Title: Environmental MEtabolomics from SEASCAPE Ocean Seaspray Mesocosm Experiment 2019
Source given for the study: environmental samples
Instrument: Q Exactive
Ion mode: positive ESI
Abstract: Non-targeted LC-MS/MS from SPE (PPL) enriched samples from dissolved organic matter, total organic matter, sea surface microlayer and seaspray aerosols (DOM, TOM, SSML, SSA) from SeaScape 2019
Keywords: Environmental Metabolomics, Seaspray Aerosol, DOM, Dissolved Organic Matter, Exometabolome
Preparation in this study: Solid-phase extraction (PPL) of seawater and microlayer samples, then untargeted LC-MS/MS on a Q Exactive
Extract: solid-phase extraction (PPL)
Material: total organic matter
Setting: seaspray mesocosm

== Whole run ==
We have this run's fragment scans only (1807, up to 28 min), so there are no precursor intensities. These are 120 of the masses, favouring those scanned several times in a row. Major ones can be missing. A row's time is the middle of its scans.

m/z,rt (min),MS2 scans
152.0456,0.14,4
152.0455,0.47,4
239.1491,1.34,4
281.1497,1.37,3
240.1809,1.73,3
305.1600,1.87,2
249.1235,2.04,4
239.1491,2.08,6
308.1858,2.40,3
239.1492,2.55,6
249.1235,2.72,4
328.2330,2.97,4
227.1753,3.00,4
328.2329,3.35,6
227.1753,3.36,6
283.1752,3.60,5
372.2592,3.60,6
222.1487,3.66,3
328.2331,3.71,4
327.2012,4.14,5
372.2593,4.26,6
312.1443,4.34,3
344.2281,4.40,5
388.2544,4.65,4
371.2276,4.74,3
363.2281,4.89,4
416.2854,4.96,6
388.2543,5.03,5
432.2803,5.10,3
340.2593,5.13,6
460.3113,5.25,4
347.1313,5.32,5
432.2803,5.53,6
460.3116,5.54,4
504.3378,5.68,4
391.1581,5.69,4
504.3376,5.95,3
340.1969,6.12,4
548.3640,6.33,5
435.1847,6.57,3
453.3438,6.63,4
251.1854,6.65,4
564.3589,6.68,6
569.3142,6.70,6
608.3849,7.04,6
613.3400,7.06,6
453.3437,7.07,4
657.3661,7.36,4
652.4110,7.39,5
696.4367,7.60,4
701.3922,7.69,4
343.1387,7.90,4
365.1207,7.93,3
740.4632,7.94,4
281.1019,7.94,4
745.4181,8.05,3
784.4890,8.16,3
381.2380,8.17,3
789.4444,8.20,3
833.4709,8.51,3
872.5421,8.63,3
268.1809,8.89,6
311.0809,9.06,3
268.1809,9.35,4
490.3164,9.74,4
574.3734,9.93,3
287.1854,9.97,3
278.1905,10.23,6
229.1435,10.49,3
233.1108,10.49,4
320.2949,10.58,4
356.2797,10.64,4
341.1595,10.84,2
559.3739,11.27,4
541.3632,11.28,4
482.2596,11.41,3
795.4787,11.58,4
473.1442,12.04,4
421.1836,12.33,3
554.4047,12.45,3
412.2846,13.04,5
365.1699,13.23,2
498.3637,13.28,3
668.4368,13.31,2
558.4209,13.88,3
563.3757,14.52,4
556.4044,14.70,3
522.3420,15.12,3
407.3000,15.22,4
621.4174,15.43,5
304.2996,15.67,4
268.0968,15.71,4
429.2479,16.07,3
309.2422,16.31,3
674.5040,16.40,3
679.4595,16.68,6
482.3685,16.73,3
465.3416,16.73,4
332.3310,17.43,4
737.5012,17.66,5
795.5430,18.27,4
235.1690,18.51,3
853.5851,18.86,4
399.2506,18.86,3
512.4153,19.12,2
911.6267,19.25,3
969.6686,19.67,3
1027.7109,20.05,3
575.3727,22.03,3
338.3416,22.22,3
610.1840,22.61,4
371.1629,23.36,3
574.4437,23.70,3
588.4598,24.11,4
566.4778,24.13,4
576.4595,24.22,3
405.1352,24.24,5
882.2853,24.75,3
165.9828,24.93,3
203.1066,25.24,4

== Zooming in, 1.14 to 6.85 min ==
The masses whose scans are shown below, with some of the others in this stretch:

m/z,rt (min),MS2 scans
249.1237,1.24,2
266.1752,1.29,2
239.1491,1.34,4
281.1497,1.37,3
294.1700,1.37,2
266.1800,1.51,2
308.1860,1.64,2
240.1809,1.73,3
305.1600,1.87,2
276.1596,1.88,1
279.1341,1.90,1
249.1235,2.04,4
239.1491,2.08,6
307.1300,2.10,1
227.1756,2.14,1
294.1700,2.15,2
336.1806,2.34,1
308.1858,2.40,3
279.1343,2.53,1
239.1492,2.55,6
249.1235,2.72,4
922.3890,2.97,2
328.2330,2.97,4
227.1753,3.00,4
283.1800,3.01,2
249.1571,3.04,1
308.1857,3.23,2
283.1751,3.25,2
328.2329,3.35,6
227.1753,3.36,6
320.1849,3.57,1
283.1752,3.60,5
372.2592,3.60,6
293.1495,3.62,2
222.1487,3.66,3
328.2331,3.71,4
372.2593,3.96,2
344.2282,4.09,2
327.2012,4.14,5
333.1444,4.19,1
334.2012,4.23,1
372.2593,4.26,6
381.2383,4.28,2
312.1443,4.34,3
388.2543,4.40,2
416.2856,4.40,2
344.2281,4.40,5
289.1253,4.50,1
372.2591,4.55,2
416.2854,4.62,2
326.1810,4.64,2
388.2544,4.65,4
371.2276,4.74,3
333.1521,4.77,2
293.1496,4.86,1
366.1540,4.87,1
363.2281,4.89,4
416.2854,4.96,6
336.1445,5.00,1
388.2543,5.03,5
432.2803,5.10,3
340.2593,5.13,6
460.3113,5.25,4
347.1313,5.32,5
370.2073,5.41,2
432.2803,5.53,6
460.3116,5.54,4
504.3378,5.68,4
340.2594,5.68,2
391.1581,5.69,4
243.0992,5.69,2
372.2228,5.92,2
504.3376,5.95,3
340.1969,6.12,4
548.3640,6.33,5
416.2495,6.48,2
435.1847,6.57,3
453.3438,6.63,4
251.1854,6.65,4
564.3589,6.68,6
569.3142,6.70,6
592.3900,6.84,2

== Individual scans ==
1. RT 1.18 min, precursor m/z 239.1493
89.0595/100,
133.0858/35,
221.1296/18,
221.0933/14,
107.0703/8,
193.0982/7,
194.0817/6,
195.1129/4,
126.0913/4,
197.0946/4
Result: Likely pentaethylene glycol, OCCOCCOCCOCCOCCO (C10H22O6, [M+H]+). Confidence 0.71. Likely class: Organooxygen compounds. A better scan would help confirm this.
Fragment ions:
89.0595: C4H9O2+ from *CCOCCO
107.0703: C4H11O3+ from *OCCOCCO
133.0858: C6H13O3+ from *CCOCCOCCO
Ranked candidates for C10H22O6 [M+H]+:
pentaethylene glycol, OCCOCCOCCOCCOCCO, p=0.71
other, p=0.29

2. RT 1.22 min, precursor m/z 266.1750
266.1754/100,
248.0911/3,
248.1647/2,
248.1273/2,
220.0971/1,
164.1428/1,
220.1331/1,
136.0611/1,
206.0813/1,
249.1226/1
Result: Tentative composition C15H24NO3+.

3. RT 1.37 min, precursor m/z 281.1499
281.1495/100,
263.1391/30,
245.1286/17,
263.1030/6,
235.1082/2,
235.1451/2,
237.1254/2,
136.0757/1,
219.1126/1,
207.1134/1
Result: The ion is C14H21N2O4+. Confidence 0.99.
Fragment ions:
136.0757: C8H10NO+
207.1134: C11H15N2O2+ loss of C3H6O2
219.1126: C12H15N2O2+ loss of C2H6O2
235.1082: C12H15N2O3+ loss of C2H6O
245.1286: C14H17N2O2+ loss of 2 H2O
263.1391: C14H19N2O3+ loss of H2O
281.1495: C14H21N2O4+ (precursor)
Ranked candidates for C14H20N2O4 [M+H]+:
NCCCC(NC(Cc1ccccc1)C(=O)O)C(=O)O, p=0.16
2,5-bis(propylamino)terephthalic acid, CCCNc1cc(C(=O)O)c(NCCC)cc1C(=O)O, p=0.09
other, p=0.75

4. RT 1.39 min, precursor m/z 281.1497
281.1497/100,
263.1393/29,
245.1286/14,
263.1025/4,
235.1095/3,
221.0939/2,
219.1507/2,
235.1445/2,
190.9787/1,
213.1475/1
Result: The ion is C14H21N2O4+. Confidence 0.99.
Fragment ions:
235.1445: C13H19N2O2+ loss of CH2O2
245.1286: C14H17N2O2+ loss of 2 H2O
263.1393: C14H19N2O3+ loss of H2O
281.1497: C14H21N2O4+ (precursor)
Ranked candidates for C14H20N2O4 [M+H]+:
NCCCC(NC(Cc1ccccc1)C(=O)O)C(=O)O, p=0.16
2,5-bis(propylamino)terephthalic acid, CCCNc1cc(C(=O)O)c(NCCC)cc1C(=O)O, p=0.09
other, p=0.75

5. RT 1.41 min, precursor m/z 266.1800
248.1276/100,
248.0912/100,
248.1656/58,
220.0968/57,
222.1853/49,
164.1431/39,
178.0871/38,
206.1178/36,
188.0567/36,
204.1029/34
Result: Unassigned.

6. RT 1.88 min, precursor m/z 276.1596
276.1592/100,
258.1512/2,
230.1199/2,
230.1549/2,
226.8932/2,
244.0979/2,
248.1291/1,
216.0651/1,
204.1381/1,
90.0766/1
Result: Tentative composition C16H22NO3+.

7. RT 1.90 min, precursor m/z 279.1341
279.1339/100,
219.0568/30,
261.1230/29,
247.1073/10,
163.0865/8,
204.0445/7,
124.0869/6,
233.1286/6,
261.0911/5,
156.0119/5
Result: Tentative composition C14H19N2O4+. This spectrum alone may not be enough to confirm it.

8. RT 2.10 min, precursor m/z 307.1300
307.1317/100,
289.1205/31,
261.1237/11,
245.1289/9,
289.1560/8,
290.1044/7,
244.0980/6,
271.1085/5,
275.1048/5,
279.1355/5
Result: Neutral losses: NH3 to 290.1044, CO to 279.1355, 2 H2O to 271.1085, CH2O2 to 261.1237.

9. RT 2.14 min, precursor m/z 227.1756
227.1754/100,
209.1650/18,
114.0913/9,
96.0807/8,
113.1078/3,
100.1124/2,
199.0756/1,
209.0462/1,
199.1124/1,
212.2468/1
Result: The ion is C12H23N2O2+. A better scan would help confirm this. Confidence 0.94.
Fragment ions:
96.0807: C6H10N+
100.1124: C6H14N+
113.1078: C6H13N2+
114.0913: C6H12NO+
209.1650: C12H21N2O+ loss of H2O
227.1754: C12H23N2O2+ (precursor)

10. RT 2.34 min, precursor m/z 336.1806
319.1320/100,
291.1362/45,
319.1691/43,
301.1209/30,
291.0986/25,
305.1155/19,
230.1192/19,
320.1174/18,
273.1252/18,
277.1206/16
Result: Tentative composition C18H26NO5+. Much of the strong signal is not assigned to this ion.

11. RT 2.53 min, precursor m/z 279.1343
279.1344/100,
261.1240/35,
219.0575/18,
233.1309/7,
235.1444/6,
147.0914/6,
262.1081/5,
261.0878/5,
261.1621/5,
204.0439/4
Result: Tentative composition C14H19N2O4+. Possibly formed in the source.

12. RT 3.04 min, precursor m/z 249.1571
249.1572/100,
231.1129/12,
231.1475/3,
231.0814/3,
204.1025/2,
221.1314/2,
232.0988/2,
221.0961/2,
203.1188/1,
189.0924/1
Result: The ion is C12H22N2NaO2+. Another ion of the same compound would help confirm this.

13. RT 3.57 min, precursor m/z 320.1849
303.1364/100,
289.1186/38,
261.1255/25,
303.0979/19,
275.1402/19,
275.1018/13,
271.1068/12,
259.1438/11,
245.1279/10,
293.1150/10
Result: Likely metal adduct ion. Confidence 0.55.

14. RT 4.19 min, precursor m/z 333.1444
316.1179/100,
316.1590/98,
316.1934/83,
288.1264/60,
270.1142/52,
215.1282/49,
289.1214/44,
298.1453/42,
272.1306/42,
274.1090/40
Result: Tentative composition C17H21N2O5+.

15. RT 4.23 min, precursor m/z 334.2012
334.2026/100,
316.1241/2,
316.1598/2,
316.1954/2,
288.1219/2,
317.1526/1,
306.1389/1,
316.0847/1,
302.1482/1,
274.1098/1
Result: Tentative composition C19H28NO4+.

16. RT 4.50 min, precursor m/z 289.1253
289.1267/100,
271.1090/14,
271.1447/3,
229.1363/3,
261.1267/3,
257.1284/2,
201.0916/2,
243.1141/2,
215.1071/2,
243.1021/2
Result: The ion is C11H22NaO7+. Another ion of the same compound would help confirm this.

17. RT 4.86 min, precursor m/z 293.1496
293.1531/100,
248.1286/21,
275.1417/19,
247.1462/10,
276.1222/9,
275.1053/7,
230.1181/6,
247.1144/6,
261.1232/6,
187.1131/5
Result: Neutral losses: NH3 to 276.1222, CH4O to 261.1232, CH3NO to 248.1286.

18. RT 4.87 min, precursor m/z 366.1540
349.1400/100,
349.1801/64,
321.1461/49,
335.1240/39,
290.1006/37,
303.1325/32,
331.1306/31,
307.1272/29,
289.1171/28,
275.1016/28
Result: Not annotated.

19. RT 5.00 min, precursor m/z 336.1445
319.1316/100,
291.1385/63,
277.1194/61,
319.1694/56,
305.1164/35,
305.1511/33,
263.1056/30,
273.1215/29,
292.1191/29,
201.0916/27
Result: Likely metal adduct ion. Confidence 0.50.

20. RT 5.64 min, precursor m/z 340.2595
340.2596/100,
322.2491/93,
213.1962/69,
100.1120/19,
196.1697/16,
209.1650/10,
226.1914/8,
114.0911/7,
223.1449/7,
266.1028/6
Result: Likely formula C18H33N3O3 ([M+H]+, ion C18H34N3O3+). Confidence 0.89.
Fragment ions:
100.1120: C6H14N+
114.0911: C6H12NO+
196.1697: C12H22NO+
209.1650: C12H21N2O+
213.1962: C12H25N2O+
226.1914: C12H24N3O+
322.2491: C18H32N3O2+ loss of H2O
340.2596: C18H34N3O3+ (precursor)
Ranked candidates for C18H33N3O3 [M+H]+:
O=C1CCCCCNC(=O)CCCCC(=O)NCCCCCCN1 (in silico), p=0.17
O=C1CCCCCNC(=O)CCCCCNC(=O)CCCCCN1, p=0.12
other, p=0.71

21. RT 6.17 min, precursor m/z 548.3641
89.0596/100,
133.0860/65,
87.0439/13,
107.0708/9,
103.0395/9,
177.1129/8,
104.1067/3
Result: Likely formula C24H50O12 ([M+NH4]+, ion C24H54NO12+). Confidence 0.94. Likely class: Organooxygen compounds.
Fragment ions:
87.0439: C4H7O2+
89.0596: C4H9O2+
103.0395: C4H7O3+
107.0708: C4H11O3+
133.0860: C6H13O3+
177.1129: C8H17O4+
Ranked candidates for C24H50O12 [M+NH4]+:
CCOCCOCCOCCOCCOCCOCCOCCOCCOCCOCCOCCO (in silico), p=0.13
other, p=0.87

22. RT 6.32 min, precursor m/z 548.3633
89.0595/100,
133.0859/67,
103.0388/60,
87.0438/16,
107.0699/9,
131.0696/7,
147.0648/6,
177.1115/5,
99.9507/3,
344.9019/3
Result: Likely formula C24H50O12 ([M+NH4]+, ion C24H54NO12+). Confidence 0.95. Likely class: Organooxygen compounds.
Fragment ions:
87.0438: C4H7O2+
89.0595: C4H9O2+
103.0388: C4H7O3+
107.0699: C4H11O3+
131.0696: C6H11O3+
133.0859: C6H13O3+
147.0648: C6H11O4+
177.1115: C8H17O4+

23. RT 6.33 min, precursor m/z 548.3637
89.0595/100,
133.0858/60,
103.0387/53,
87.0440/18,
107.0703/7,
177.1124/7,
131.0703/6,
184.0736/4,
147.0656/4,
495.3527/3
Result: Likely formula C24H50O12 ([M+NH4]+, ion C24H54NO12+). Confidence 0.93. Likely class: Organooxygen compounds.
Fragment ions:
87.0440: C4H7O2+
89.0595: C4H9O2+
103.0387: C4H7O3+
107.0703: C4H11O3+
131.0703: C6H11O3+
133.0858: C6H13O3+
177.1124: C8H17O4+

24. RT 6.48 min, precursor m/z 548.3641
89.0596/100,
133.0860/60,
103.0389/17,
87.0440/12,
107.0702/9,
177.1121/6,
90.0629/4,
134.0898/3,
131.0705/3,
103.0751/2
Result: Likely formula C24H50O12 ([M+NH4]+, ion C24H54NO12+). Confidence 0.93. Likely class: Organooxygen compounds.
Fragment ions:
87.0440: C4H7O2+
89.0596: C4H9O2+
103.0389: C4H7O3+
107.0702: C4H11O3+
133.0860: C6H13O3+
177.1121: C8H17O4+
Ranked candidates for C24H50O12 [M+NH4]+:
CCOCCOCCOCCOCCOCCOCCOCCOCCOCCOCCOCCO (in silico), p=0.13
other, p=0.87

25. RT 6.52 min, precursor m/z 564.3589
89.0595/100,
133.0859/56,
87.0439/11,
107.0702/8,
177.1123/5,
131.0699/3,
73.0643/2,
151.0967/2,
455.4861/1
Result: Tentative: dodecaethylene glycol (C24H50O13, [M+NH4]+), OCCOCCOCCOCCOCCOCCOCCOCCOCCOCCOCCOCCO, or a close isomer. Compound class: Organooxygen compounds.
Fragment ions:
73.0643: C4H9O+
87.0439: C4H7O2+
89.0595: C4H9O2+
131.0699: C6H11O3+
133.0859: C6H13O3+
177.1123: C8H17O4+

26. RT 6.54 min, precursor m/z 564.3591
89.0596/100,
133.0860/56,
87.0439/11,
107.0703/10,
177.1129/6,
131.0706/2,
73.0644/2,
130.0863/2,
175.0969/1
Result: Formula C24H50O13, ion [M+NH4]+. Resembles dodecaethylene glycol (OCCOCCOCCOCCOCCOCCOCCOCCOCCOCCOCCOCCO) but not peak for peak; possibly an isomer. (Organic oxygen compounds / Organooxygen compounds).
Fragment ions:
73.0644: C4H9O+
87.0439: C4H7O2+
89.0596: C4H9O2+
131.0706: C6H11O3+
133.0860: C6H13O3+
175.0969: C8H15O4+

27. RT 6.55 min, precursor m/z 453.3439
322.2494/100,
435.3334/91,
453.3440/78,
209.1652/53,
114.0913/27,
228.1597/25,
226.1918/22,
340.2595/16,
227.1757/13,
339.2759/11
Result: The ion is C24H45N4O4+. Confidence 0.98.
Fragment ions:
114.0913: C6H12NO+
209.1652: C12H21N2O+
226.1918: C12H24N3O+
227.1757: C12H23N2O2+
228.1597: C12H22NO3+
322.2494: C18H32N3O2+
339.2759: C18H35N4O2+
340.2595: C18H34N3O3+
435.3334: C24H43N4O3+ loss of H2O
453.3440: C24H45N4O4+ (precursor)

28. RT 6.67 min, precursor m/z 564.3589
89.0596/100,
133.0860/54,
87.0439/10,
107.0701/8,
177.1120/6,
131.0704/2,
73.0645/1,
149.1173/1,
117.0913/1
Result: Tentative: dodecaethylene glycol (C24H50O13, [M+NH4]+), OCCOCCOCCOCCOCCOCCOCCOCCOCCOCCOCCOCCO, or a close isomer. Compound class: Organic oxygen compounds / Organooxygen compounds.
Fragment ions:
73.0645: C4H9O+
87.0439: C4H7O2+
89.0596: C4H9O2+
117.0913: C6H13O2+
131.0704: C6H11O3+
133.0860: C6H13O3+
177.1120: C8H17O4+

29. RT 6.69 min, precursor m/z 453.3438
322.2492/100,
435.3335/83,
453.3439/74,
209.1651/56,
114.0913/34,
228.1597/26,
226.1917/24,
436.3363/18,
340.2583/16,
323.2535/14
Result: The ion is C24H45N4O4+. Confidence 0.98. Likely class: Lactams.
Fragment ions:
114.0913: C6H12NO+
209.1651: C12H21N2O+
226.1917: C12H24N3O+
228.1597: C12H22NO3+
322.2492: C18H32N3O2+
340.2583: C18H34N3O3+
435.3335: C24H43N4O3+ loss of H2O
453.3439: C24H45N4O4+ (precursor)

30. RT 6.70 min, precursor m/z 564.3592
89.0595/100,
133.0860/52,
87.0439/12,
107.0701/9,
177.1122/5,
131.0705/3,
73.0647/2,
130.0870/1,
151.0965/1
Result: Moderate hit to dodecaethylene glycol, OCCOCCOCCOCCOCCOCCOCCOCCOCCOCCOCCOCCO; C24H50O13 as [M+NH4]+. The formula is firmer than the structure. Belongs to Organic oxygen compounds > Organooxygen compounds.
Fragment ions:
73.0647: C4H9O+
87.0439: C4H7O2+
89.0595: C4H9O2+
131.0705: C6H11O3+
133.0860: C6H13O3+
177.1122: C8H17O4+

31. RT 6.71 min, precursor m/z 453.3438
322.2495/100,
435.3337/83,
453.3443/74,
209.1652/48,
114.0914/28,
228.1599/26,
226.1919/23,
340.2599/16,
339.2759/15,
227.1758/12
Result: The ion is C24H45N4O4+. Confidence 0.99. Likely class: Lactams.
Fragment ions:
114.0914: C6H12NO+
209.1652: C12H21N2O+
226.1919: C12H24N3O+
227.1758: C12H23N2O2+
228.1599: C12H22NO3+
322.2495: C18H32N3O2+
339.2759: C18H35N4O2+
340.2599: C18H34N3O3+
435.3337: C24H43N4O3+ loss of H2O
453.3443: C24H45N4O4+ (precursor)

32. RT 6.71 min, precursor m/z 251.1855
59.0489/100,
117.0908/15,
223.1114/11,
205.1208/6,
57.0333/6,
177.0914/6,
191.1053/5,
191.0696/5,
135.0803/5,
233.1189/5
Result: Likely formula C12H26O5 ([M+H]+, ion C12H27O5+). Confidence 0.95. Likely class: Organooxygen compounds.
Fragment ions:
57.0333: C3H5O+
59.0489: C3H7O+
117.0908: C6H13O2+
135.0803: C9H11O+
Ranked candidates for C12H26O5 [M+H]+:
Tetrapropylene glycol, CC(O)COC(C)COC(C)COC(C)CO, p=0.48
CC(O)COC(C)COCC(C)OCC(C)O, p=0.04
1-[2-[2-(2-hydroxypropoxy)propoxy]propoxy]propan-2-ol, CC(O)COCC(C)OCC(C)OCC(C)O, p=0.03
other, p=0.45

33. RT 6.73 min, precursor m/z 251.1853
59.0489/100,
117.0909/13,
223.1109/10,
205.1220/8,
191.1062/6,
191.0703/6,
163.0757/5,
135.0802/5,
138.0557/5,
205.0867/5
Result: Likely formula C12H26O5 ([M+H]+, ion C12H27O5+). Confidence 0.96. Likely class: Organooxygen compounds.
Fragment ions:
59.0489: C3H7O+
117.0909: C6H13O2+
135.0802: C9H11O+
Ranked candidates for C12H26O5 [M+H]+:
Tetrapropylene glycol, CC(O)COC(C)COC(C)COC(C)CO, p=0.48
CC(O)COC(C)COCC(C)OCC(C)O, p=0.04
other, p=0.48

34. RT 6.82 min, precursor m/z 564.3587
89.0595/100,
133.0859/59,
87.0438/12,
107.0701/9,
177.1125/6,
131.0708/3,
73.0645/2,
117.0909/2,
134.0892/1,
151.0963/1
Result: C24H50O13, [M+NH4]+: dodecaethylene glycol or an isomer (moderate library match). OCCOCCOCCOCCOCCOCCOCCOCCOCCOCCOCCOCCO. Belongs to Organic oxygen compounds > Organooxygen compounds.
Fragment ions:
73.0645: C4H9O+
87.0438: C4H7O2+
89.0595: C4H9O2+
117.0909: C6H13O2+
131.0708: C6H11O3+
133.0859: C6H13O3+
177.1125: C8H17O4+

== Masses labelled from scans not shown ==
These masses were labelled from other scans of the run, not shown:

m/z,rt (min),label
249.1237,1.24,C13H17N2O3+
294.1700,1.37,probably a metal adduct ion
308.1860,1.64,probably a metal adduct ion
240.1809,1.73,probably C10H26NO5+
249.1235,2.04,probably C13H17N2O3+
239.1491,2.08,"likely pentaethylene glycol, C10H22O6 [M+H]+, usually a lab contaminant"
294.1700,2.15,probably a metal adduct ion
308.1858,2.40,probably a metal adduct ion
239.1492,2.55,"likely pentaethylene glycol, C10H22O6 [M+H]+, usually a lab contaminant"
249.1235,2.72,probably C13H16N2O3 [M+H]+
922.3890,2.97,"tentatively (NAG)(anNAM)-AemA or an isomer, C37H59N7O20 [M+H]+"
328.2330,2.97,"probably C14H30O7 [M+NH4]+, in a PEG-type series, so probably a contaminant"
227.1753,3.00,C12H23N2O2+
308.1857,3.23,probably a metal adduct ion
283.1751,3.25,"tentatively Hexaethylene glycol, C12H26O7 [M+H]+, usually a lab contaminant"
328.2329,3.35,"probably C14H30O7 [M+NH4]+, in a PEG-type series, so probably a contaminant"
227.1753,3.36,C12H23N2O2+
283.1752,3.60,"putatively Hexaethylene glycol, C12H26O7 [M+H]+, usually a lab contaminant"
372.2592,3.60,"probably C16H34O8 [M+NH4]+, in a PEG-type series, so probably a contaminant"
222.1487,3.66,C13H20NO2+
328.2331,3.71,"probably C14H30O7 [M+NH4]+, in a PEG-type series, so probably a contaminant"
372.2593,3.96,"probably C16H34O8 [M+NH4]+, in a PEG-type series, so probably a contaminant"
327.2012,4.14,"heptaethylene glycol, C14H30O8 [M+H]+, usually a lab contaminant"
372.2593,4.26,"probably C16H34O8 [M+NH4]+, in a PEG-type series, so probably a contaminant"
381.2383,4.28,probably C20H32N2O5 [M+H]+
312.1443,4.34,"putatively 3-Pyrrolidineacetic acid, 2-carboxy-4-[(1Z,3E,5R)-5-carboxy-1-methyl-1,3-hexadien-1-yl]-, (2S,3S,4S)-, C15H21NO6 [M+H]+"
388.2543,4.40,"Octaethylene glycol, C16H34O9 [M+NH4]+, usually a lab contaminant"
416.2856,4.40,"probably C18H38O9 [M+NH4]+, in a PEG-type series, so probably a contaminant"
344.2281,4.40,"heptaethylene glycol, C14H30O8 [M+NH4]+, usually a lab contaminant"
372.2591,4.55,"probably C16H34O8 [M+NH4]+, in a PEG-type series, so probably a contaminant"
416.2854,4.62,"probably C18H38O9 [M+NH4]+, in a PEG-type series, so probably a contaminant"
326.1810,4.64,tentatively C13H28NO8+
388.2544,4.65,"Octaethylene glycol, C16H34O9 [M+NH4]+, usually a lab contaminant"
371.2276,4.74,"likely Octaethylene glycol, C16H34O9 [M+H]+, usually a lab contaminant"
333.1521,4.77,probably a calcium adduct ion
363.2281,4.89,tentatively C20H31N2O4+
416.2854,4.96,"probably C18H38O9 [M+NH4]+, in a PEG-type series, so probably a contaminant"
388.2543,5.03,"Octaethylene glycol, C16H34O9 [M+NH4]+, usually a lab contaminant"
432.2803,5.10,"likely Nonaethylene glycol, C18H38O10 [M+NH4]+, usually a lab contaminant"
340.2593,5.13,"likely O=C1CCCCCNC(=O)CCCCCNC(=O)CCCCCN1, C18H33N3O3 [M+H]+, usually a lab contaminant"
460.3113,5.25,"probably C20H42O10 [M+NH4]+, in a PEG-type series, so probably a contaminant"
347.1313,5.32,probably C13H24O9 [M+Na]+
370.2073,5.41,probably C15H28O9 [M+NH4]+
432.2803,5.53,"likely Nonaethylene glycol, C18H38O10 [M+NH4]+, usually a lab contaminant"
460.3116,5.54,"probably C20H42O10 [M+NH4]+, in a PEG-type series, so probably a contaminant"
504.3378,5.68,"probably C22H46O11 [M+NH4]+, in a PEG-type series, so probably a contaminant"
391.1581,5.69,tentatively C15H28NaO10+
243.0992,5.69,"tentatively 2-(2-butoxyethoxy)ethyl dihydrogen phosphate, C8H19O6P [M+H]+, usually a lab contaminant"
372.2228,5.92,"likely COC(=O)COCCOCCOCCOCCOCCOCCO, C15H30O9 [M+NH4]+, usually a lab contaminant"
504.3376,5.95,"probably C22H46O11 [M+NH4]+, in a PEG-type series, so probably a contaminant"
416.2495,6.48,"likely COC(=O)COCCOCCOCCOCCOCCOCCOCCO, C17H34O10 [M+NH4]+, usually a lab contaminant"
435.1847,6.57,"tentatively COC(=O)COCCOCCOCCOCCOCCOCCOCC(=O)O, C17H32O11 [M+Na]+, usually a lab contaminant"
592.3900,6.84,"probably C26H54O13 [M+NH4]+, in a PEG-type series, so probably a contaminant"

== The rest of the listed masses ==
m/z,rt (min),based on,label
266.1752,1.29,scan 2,tentatively C15H24NO3+
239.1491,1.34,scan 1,"likely pentaethylene glycol, C10H22O6 [M+H]+, usually a lab contaminant"
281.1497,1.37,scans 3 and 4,C14H21N2O4+
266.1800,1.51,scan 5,unknown
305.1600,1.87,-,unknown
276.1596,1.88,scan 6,tentatively C16H22NO3+
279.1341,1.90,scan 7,tentatively C14H19N2O4+
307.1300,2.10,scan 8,unknown
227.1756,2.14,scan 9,probably C12H23N2O2+
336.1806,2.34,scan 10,tentatively C18H26NO5+ (the spectrum may be mixed)
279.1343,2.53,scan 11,tentatively C14H19N2O4+
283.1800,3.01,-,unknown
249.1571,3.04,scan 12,probably C12H22N2NaO2+
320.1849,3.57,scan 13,probably a metal adduct ion
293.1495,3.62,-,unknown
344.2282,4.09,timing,"probably [M+NH4]+ of the molecule that gives 327.2012 (heptaethylene glycol), usually a lab contaminant"
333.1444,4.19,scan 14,tentatively C17H21N2O5+
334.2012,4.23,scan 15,tentatively C19H28NO4+
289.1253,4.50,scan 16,probably C11H22NaO7+
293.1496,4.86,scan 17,unknown
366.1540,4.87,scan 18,unknown
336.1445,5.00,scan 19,probably a metal adduct ion
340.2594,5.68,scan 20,probably C18H33N3O3 [M+H]+
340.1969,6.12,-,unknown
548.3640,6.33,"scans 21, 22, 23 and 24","probably C24H50O12 [M+NH4]+, in a PEG-type series, so probably a contaminant"
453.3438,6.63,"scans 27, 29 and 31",C24H45N4O4+
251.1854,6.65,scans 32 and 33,probably C12H26O5 [M+H]+
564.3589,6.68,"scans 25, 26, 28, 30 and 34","tentatively dodecaethylene glycol or an isomer, C24H50O13 [M+NH4]+, usually a lab contaminant"
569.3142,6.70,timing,"probably [M+Na]+ of the molecule that gives 564.3589 (tentatively dodecaethylene glycol or an isomer), usually a lab contaminant"

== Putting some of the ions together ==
- At 4.14 min, 2 masses probably come from one molecule, heptaethylene glycol (C14H30O8), usually a lab contaminant: 327.2012 [M+H]+ and 344.2282 [M+NH4]+.
- At 6.68 min, 2 masses probably come from one molecule, tentatively dodecaethylene glycol or an isomer (C24H50O13), usually a lab contaminant: 564.3589 [M+NH4]+ and 569.3142 [M+Na]+.